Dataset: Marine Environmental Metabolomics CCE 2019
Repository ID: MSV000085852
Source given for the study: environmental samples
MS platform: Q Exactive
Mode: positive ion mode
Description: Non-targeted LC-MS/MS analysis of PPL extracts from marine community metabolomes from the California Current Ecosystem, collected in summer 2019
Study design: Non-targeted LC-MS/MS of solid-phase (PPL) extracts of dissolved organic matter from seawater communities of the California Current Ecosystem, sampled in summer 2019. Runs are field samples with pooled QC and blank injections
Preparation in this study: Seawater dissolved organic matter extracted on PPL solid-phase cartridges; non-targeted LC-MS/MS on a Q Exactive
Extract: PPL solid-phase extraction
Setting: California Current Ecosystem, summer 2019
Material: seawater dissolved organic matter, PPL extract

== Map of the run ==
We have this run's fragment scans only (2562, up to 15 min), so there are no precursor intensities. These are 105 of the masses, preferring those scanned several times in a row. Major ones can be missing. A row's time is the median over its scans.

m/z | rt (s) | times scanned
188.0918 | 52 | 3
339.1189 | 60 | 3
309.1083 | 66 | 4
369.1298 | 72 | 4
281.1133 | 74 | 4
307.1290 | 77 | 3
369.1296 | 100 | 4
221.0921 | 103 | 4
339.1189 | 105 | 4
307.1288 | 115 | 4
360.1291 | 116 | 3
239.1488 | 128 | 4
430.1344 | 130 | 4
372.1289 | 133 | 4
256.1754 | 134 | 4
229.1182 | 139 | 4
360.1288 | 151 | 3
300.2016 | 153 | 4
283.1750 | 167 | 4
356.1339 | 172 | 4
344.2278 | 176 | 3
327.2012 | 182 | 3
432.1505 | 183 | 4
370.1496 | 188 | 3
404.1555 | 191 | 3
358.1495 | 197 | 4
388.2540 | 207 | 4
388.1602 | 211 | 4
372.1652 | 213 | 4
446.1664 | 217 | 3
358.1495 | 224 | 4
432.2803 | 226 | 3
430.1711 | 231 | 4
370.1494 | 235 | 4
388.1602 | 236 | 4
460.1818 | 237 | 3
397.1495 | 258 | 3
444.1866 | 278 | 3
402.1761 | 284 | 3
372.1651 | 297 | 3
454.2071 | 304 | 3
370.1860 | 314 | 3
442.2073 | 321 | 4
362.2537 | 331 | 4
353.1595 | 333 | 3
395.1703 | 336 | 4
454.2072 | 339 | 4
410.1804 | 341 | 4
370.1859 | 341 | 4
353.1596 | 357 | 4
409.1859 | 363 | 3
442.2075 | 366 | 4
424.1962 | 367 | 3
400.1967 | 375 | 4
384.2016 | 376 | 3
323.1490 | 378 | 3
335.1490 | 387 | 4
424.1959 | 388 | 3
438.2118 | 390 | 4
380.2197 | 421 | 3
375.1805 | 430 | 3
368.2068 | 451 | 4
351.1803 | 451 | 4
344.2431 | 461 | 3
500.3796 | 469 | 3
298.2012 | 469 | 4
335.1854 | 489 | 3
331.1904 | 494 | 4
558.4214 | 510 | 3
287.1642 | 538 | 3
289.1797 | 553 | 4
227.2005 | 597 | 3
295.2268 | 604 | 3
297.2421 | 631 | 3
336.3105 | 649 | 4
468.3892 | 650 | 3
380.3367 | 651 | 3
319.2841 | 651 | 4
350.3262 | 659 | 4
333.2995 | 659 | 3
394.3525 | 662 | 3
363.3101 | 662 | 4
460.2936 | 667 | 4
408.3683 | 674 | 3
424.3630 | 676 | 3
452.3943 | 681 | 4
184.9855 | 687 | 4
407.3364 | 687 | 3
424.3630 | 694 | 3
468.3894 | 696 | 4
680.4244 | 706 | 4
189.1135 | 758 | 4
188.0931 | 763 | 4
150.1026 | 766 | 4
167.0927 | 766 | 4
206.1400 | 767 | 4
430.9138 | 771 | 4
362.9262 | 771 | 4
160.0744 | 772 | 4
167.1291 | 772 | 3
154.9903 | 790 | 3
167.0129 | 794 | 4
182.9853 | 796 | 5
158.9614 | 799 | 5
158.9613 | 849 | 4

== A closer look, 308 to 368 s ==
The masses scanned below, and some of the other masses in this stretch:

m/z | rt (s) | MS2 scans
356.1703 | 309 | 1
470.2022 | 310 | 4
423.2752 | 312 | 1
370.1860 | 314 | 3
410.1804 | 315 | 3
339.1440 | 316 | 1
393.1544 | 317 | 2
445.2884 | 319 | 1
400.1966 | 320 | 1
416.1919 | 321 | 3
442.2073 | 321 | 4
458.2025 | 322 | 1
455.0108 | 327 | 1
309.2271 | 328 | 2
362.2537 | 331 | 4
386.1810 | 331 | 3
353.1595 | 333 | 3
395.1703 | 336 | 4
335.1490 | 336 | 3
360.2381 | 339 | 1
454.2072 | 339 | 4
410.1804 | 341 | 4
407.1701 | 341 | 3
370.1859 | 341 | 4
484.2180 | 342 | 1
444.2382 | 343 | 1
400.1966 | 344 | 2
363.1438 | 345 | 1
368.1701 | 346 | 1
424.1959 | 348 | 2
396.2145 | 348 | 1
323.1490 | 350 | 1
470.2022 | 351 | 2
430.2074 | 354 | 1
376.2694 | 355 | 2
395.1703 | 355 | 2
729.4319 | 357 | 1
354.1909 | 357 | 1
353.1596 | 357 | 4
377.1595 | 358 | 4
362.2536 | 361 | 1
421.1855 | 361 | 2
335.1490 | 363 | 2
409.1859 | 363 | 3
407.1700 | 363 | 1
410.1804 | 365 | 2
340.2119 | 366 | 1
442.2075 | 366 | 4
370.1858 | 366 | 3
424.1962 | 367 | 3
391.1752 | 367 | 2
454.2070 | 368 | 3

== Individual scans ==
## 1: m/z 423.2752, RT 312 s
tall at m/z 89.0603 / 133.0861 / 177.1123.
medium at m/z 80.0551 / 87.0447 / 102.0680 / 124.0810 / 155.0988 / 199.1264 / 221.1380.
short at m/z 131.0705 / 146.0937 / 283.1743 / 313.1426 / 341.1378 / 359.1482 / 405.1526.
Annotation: By mass alone: 133.0861 C6H13O3+, 89.0603 C4H9O2+, 87.0447 C4H7O2+. Possible markers: 133.0861 (polyethylene glycol unit), 89.0603 (polyethylene glycol unit). Candidate ion formulas, none certain: C24H39O6+ 0.12.

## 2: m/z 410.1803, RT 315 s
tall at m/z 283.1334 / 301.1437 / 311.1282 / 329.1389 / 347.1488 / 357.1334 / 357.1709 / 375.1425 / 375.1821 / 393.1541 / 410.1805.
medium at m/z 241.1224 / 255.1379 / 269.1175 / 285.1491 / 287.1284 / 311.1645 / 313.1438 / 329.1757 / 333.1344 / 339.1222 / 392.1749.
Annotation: Likely formula C20H24O8 ([M+NH4]+, ion C20H28NO8+).
Annotated peaks: 241.1224: C16H17O2+; 255.1379: C17H19O2+; 269.1175: C17H17O3+; 283.1334: C18H19O3+; 285.1491: C18H21O3+; 287.1284: C17H19O4+; 301.1437: C18H21O4+; 311.1282: C19H19O4+; 313.1438: C19H21O4+; 329.1389: C19H21O5+; 333.1344: C18H21O6+ (loss of C2H7NO2); 347.1488: C19H23O6+ (loss of CH5NO2); 357.1334: C20H21O6+ (loss of 2 H2O + NH3); 410.1805: C20H28NO8+ (precursor)

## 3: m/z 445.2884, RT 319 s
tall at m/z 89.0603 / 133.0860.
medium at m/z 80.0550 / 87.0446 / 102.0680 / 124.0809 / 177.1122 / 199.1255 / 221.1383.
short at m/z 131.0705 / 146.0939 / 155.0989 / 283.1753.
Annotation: By mass alone: 133.0860 C6H13O3+, 89.0603 C4H9O2+, 87.0446 C4H7O2+. Possible markers: 133.0860 (polyethylene glycol unit), 89.0603 (polyethylene glycol unit).

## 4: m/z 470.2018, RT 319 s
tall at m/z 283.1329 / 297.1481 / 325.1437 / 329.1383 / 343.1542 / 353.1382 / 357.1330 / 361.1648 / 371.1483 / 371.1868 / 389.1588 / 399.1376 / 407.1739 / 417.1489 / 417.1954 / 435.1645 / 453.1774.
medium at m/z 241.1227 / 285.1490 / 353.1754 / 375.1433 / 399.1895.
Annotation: Likely formula C22H28O10 ([M+NH4]+, ion C22H32NO10+).

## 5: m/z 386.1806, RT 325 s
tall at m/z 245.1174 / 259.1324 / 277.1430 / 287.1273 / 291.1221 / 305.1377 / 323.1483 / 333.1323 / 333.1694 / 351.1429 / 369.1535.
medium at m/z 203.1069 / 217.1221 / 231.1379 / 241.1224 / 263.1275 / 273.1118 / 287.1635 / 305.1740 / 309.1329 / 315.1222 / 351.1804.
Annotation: Likely formula C18H24O8 ([M+NH4]+, ion C18H28NO8+).

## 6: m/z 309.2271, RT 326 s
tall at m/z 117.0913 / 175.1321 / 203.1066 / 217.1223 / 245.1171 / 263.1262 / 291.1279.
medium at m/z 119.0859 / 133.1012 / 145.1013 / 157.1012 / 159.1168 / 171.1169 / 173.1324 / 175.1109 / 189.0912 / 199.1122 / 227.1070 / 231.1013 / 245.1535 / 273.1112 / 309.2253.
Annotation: Likely formula C15H32O6 ([M+H]+, ion C15H33O6+). Some main peaks are unassigned, so the spectrum may be mixed.

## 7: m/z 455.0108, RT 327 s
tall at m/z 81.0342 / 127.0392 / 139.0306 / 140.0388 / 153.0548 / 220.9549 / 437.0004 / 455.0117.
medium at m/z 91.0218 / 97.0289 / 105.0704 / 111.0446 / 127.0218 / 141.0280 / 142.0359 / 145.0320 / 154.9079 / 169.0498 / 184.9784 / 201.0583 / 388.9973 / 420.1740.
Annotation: Neutral losses: H2O to 437.0004. By mass alone: 169.0498 C8H9O4+, 153.0548 C8H9O3+, 127.0392 C6H7O3+, 111.0446 C6H7O2+, 105.0704 C8H9+, 97.0289 C5H5O2+.

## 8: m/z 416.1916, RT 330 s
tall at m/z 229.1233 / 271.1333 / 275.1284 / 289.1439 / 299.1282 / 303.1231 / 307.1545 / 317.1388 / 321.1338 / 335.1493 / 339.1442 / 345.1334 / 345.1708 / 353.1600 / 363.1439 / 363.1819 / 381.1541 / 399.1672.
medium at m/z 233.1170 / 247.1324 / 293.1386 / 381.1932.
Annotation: Likely formula C19H26O9 ([M+NH4]+, ion C19H30NO9+).
Annotated peaks: 233.1170: C14H17O3+; 271.1333: C17H19O3+; 275.1284: C16H19O4+; 289.1439: C17H21O4+; 293.1386: C16H21O5+; 299.1282: C18H19O4+; 303.1231: C17H19O5+; 307.1545: C17H23O5+; 317.1388: C18H21O5+; 321.1338: C17H21O6+; 335.1493: C18H23O6+; 339.1442: C17H23O7+ (loss of C2H7NO2); 345.1334: C19H21O6+; 353.1600: C18H25O7+ (loss of CH5NO2); 363.1439: C19H23O7+ (loss of 2 H2O + NH3)

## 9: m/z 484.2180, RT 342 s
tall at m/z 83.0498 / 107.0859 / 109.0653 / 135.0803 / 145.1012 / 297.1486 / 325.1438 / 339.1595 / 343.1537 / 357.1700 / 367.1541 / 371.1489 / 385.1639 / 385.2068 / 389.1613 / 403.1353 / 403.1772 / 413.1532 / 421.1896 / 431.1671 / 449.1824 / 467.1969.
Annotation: Likely formula C23H30O10 ([M+NH4]+, ion C23H34NO10+).
Annotated peaks: 83.0498: C5H7O+; 107.0859: C8H11+; 109.0653: C7H9O+; 135.0803: C9H11O+; 325.1438: C20H21O4+; 339.1595: C21H23O4+; 357.1700: C21H25O5+; 367.1541: C22H23O5+; 371.1489: C21H23O6+; 389.1613: C21H25O7+; 403.1772: C22H27O7+; 449.1824: C23H29O9+ (loss of H2O + NH3)

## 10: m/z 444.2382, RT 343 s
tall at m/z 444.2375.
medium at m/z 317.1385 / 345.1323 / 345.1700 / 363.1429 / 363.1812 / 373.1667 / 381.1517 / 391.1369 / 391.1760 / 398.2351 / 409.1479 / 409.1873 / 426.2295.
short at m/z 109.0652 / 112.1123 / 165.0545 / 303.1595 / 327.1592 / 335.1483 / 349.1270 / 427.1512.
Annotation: Neutral losses: H2O to 426.2295. By mass alone: 112.1123 C7H14N+, 109.0652 C7H9O+.

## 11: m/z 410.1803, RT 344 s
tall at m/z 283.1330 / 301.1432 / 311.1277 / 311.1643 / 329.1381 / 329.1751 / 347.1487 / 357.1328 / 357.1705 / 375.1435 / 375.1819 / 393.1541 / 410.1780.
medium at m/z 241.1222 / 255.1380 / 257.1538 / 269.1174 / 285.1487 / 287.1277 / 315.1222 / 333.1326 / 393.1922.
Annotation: Likely formula C20H24O8 ([M+NH4]+, ion C20H28NO8+).

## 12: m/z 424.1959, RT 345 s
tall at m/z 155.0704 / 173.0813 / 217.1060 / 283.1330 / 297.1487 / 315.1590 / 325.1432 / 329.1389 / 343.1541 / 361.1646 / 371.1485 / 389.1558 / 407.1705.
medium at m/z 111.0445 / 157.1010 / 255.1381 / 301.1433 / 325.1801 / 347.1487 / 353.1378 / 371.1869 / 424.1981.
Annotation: Likely formula C21H26O8 ([M+NH4]+, ion C21H30NO8+).
Annotated peaks: 111.0445: C6H7O2+; 155.0704: C8H11O3+; 157.1010: C12H13+; 173.0813: C8H13O4+; 255.1381: C17H19O2+; 283.1330: C18H19O3+; 297.1487: C19H21O3+; 301.1433: C18H21O4+; 315.1590: C19H23O4+; 325.1432: C20H21O4+; 329.1389: C19H21O5+; 343.1541: C20H23O5+; 347.1487: C19H23O6+ (loss of C2H7NO2); 361.1646: C20H25O6+ (loss of CH5NO2); 407.1705: C21H27O8+ (loss of NH3); 424.1981: C21H30NO8+ (precursor)

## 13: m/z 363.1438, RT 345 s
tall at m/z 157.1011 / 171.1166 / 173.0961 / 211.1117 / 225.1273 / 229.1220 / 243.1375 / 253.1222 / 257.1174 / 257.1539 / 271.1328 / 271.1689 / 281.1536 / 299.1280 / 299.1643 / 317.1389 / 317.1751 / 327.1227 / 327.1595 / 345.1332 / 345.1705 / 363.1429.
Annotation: Likely formula C19H22O7 ([M+H]+, ion C19H23O7+).
Annotated peaks: 157.1011: C12H13+; 171.1166: C13H15+; 173.0961: C12H13O+; 211.1117: C15H15O+; 225.1273: C16H17O+; 229.1220: C15H17O2+; 253.1222: C17H17O2+; 257.1174: C16H17O3+; 257.1539: C17H21O2+; 271.1328: C17H19O3+ (loss of C2H4O4); 299.1280: C18H19O4+ (loss of CH2O2 + H2O); 317.1389: C18H21O5+ (loss of CH2O2); 327.1227: C19H19O5+ (loss of 2 H2O); 345.1332: C19H21O6+ (loss of H2O); 363.1429: C19H23O7+ (precursor)

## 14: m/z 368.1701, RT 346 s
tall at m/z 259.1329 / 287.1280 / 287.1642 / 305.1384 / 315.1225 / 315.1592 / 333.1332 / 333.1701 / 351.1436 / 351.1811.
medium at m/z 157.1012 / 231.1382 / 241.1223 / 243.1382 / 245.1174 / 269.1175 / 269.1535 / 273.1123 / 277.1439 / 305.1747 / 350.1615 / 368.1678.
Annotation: Likely formula C18H22O7 ([M+NH4]+, ion C18H26NO7+).
Annotated peaks: 157.1012: C12H13+; 231.1382: C15H19O2+; 241.1223: C16H17O2+; 243.1382: C16H19O2+; 245.1174: C15H17O3+; 259.1329: C16H19O3+; 269.1175: C17H17O3+; 273.1123: C16H17O4+; 277.1439: C16H21O4+ (loss of C2H5NO3); 287.1280: C17H19O4+; 305.1384: C17H21O5+ (loss of CH5NO2); 315.1225: C18H19O5+ (loss of 2 H2O + NH3); 333.1332: C18H21O6+ (loss of H2O + NH3); 350.1615: C18H24NO6+ (loss of H2O); 368.1678: C18H26NO7+ (precursor)

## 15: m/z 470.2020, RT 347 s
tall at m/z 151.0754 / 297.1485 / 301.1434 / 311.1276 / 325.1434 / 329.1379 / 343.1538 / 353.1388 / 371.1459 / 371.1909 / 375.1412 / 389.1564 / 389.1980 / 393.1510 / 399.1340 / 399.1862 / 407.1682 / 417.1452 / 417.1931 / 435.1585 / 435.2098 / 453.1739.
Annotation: Composition C22H32NO10+; not identified further. A better scan would help confirm this.

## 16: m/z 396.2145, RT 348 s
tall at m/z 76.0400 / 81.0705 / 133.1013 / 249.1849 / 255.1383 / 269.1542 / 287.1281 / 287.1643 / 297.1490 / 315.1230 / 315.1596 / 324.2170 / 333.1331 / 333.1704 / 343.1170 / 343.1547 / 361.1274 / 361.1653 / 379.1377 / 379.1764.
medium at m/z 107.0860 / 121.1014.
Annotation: By mass alone: 133.1013 C10H13+, 121.1014 C9H13+, 107.0860 C8H11+, 81.0705 C6H9+. Candidate ion formulas, none certain: C17H35NO7P+ 0.36.

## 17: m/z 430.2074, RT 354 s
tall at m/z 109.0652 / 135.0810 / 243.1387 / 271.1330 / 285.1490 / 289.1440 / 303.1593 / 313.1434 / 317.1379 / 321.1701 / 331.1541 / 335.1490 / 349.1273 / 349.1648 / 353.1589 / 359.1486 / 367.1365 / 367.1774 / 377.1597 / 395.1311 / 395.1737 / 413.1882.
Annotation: Likely formula C20H28O9 ([M+NH4]+, ion C20H32NO9+).
Annotated peaks: 109.0652: C7H9O+; 135.0810: C9H11O+; 271.1330: C17H19O3+; 285.1490: C18H21O3+; 289.1440: C17H21O4+; 303.1593: C18H23O4+; 313.1434: C19H21O4+; 321.1701: C18H25O5+; 331.1541: C19H23O5+; 335.1490: C18H23O6+; 349.1648: C19H25O6+; 377.1597: C20H25O7+ (loss of 2 H2O + NH3)

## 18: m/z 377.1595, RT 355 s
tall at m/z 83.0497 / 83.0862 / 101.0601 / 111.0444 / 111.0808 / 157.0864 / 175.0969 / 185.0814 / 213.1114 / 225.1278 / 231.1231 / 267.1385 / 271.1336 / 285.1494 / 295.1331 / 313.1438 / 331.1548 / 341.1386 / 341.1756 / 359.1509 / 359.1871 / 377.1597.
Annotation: Likely formula C20H24O7 ([M+H]+, ion C20H25O7+).
Annotated peaks: 83.0497: C5H7O+; 83.0862: C6H11+; 101.0601: C5H9O2+; 111.0444: C6H7O2+; 111.0808: C7H11O+; 157.0864: C8H13O3+; 175.0969: C8H15O4+; 185.0814: C9H13O4+; 225.1278: C16H17O+; 231.1231: C11H19O5+; 267.1385: C18H19O2+; 271.1336: C17H19O3+; 285.1494: C18H21O3+ (loss of C2H4O4); 295.1331: C19H19O3+; 313.1438: C19H21O4+ (loss of CH2O2 + H2O); 331.1548: C19H23O5+ (loss of CH2O2); 341.1386: C20H21O5+ (loss of 2 H2O); 377.1597: C20H25O7+ (precursor)
Structure candidates for C20H24O7 [M+H]+, most likely first: Ailanthone, C=C1C(O)C2(O)OCC34C(CC5C(C)=CC(=O)C(O)C5(C)C23)OC(=O)CC14 (44%); Shinjudilactone, CC1=CC(=O)C(O)C2(C)C1CC1OC(=O)CC3C(C)C4(O)C(=O)OCC13C42 (7%); CC1C(=O)OC2CC34C5CC(C(C)(C)C)C36CC(=O)OC6OC4(C(=O)O5)C21 (7%); CC12C3CCCC1C1(C)CC4(C5=CC(O)OC5=O)OC(C2OC3=O)C1(C)O4 (4%); none of these (38%)

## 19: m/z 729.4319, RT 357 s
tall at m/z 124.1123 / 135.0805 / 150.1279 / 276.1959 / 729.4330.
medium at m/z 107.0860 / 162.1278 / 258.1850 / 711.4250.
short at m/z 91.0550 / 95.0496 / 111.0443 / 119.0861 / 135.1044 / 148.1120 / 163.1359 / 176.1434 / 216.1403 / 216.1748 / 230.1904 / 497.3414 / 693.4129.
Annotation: Best ion formula, uncertain: C40H61N2O10+.
Annotated peaks: 91.0550: C7H7+; 95.0496: C6H7O+; 107.0860: C8H11+; 119.0861: C9H11+; 124.1123: C8H14N+; 135.0805: C9H11O+; 148.1120: C10H14N+; 150.1279: C10H16N+; 162.1278: C11H16N+; 176.1434: C12H18N+; 230.1904: C16H24N+; 258.1850: C17H24NO+; 276.1959: C17H26NO2+; 693.4129: C40H57N2O8+ (loss of 2 H2O); 711.4250: C40H59N2O9+ (loss of H2O); 729.4330: C40H61N2O10+ (precursor)

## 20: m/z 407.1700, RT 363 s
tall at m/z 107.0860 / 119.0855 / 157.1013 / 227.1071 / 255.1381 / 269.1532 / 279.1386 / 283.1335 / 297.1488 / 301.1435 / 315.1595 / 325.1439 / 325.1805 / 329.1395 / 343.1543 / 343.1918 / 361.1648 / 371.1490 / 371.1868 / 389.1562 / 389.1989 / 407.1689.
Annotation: Likely formula C21H26O8 ([M+H]+, ion C21H27O8+).
Annotated peaks: 107.0860: C8H11+; 119.0855: C9H11+; 157.1013: C12H13+; 227.1071: C15H15O2+; 255.1381: C17H19O2+; 279.1386: C19H19O2+; 283.1335: C18H19O3+; 297.1488: C19H21O3+; 301.1435: C18H21O4+; 315.1595: C19H23O4+ (loss of C2H4O4); 325.1439: C20H21O4+; 329.1395: C19H21O5+ (loss of C2H6O3); 343.1543: C20H23O5+ (loss of CH2O2 + H2O); 361.1648: C20H25O6+ (loss of CH2O2); 371.1490: C21H23O6+ (loss of 2 H2O); 407.1689: C21H27O8+ (precursor)

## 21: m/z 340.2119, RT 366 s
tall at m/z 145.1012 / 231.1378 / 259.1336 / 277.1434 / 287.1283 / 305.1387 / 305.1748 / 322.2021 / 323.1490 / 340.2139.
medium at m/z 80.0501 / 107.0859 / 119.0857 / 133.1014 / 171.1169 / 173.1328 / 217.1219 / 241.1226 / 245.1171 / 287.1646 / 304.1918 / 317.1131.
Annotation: Best ion formula, uncertain: C18H30NO5+.
Annotated peaks: 107.0859: C8H11+; 119.0857: C9H11+; 133.1014: C10H13+; 171.1169: C13H15+; 173.1328: C13H17+; 231.1378: C15H19O2+; 241.1226: C16H17O2+; 245.1171: C15H17O3+; 259.1336: C16H19O3+; 277.1434: C16H21O4+; 287.1646: C18H23O3+ (loss of 2 H2O + NH3); 304.1918: C18H26NO3+ (loss of 2 H2O); 305.1748: C18H25O4+ (loss of H2O + NH3); 322.2021: C18H28NO4+ (loss of H2O); 340.2139: C18H30NO5+ (precursor)

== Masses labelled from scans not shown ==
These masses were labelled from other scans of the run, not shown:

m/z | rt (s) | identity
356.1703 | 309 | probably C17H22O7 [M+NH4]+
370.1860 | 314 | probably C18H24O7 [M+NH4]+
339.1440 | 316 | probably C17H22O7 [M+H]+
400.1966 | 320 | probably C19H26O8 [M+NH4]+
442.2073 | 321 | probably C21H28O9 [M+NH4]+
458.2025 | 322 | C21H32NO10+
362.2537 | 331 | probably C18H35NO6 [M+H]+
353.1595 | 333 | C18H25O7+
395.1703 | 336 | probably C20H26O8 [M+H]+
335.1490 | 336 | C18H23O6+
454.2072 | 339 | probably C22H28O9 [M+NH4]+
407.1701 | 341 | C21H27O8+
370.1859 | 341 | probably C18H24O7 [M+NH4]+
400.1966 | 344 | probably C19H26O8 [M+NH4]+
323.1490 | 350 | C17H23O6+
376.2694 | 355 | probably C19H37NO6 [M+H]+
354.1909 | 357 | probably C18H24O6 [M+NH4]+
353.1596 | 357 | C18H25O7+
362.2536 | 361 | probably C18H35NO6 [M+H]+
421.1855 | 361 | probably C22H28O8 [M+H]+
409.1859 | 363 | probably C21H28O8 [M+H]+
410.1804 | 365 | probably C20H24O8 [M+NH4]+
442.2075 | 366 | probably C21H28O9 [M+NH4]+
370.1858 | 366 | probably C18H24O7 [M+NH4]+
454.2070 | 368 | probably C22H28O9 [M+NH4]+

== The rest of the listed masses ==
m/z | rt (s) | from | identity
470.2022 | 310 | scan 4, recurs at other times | probably C22H28O10 [M+NH4]+ (perhaps background, or a peak's tail)
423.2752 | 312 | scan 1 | no label
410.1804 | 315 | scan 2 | probably C20H24O8 [M+NH4]+
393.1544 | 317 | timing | probably [M+H]+ of the molecule that gives 410.1804 (C20H24O8)
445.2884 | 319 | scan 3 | no label
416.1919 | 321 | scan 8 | probably C19H26O9 [M+NH4]+
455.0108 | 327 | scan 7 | no label
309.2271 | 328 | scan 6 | probably C15H32O6 [M+H]+ (the spectrum may be mixed)
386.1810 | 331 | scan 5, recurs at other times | probably C18H24O8 [M+NH4]+ (perhaps background, or a peak's tail)
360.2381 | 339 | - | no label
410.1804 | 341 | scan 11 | probably C20H24O8 [M+NH4]+
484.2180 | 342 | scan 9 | probably C23H30O10 [M+NH4]+
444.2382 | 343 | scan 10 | no label
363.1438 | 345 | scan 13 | probably C19H22O7 [M+H]+
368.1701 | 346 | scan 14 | probably C18H22O7 [M+NH4]+
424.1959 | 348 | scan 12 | probably C21H26O8 [M+NH4]+
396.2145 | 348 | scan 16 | no label
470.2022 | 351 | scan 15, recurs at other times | probably C22H32NO10+ (perhaps background, or a peak's tail)
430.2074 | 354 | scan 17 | probably C20H28O9 [M+NH4]+
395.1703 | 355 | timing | probably [M+H-H2O]+ of the molecule that gives 430.2074 (C20H28O9)
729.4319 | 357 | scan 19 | tentatively C40H61N2O10+
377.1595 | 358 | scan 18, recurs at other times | probably C20H24O7 [M+H]+ (perhaps background, or a peak's tail)
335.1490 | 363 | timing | probably [M+H-H2O]+ of the molecule that gives 370.1858 (C18H24O7)
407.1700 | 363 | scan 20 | probably C21H26O8 [M+H]+
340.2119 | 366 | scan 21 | tentatively C18H30NO5+
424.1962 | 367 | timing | probably [M+NH4]+ of the molecule that gives 407.1700 (C21H26O8)
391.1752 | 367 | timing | probably [M+H-H2O]+ of the molecule that gives 409.1859 (C21H28O8)

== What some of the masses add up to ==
- At 315 s, 2 masses probably come from one molecule, C20H24O8: 410.1804 [M+NH4]+ and 393.1544 [M+H]+.
- At 354 s, 2 masses probably come from one molecule, C20H28O9: 430.2074 [M+NH4]+ and 395.1703 [M+H-H2O]+.
- At 363 s, 2 masses probably come from one molecule, C21H28O8: 409.1859 [M+H]+ and 391.1752 [M+H-H2O]+.
- At 363 s, 2 masses probably come from one molecule, C21H26O8: 407.1700 [M+H]+ and 424.1962 [M+NH4]+.
- At 366 s, 2 masses probably come from one molecule, C18H24O7: 370.1858 [M+NH4]+ and 335.1490 [M+H-H2O]+.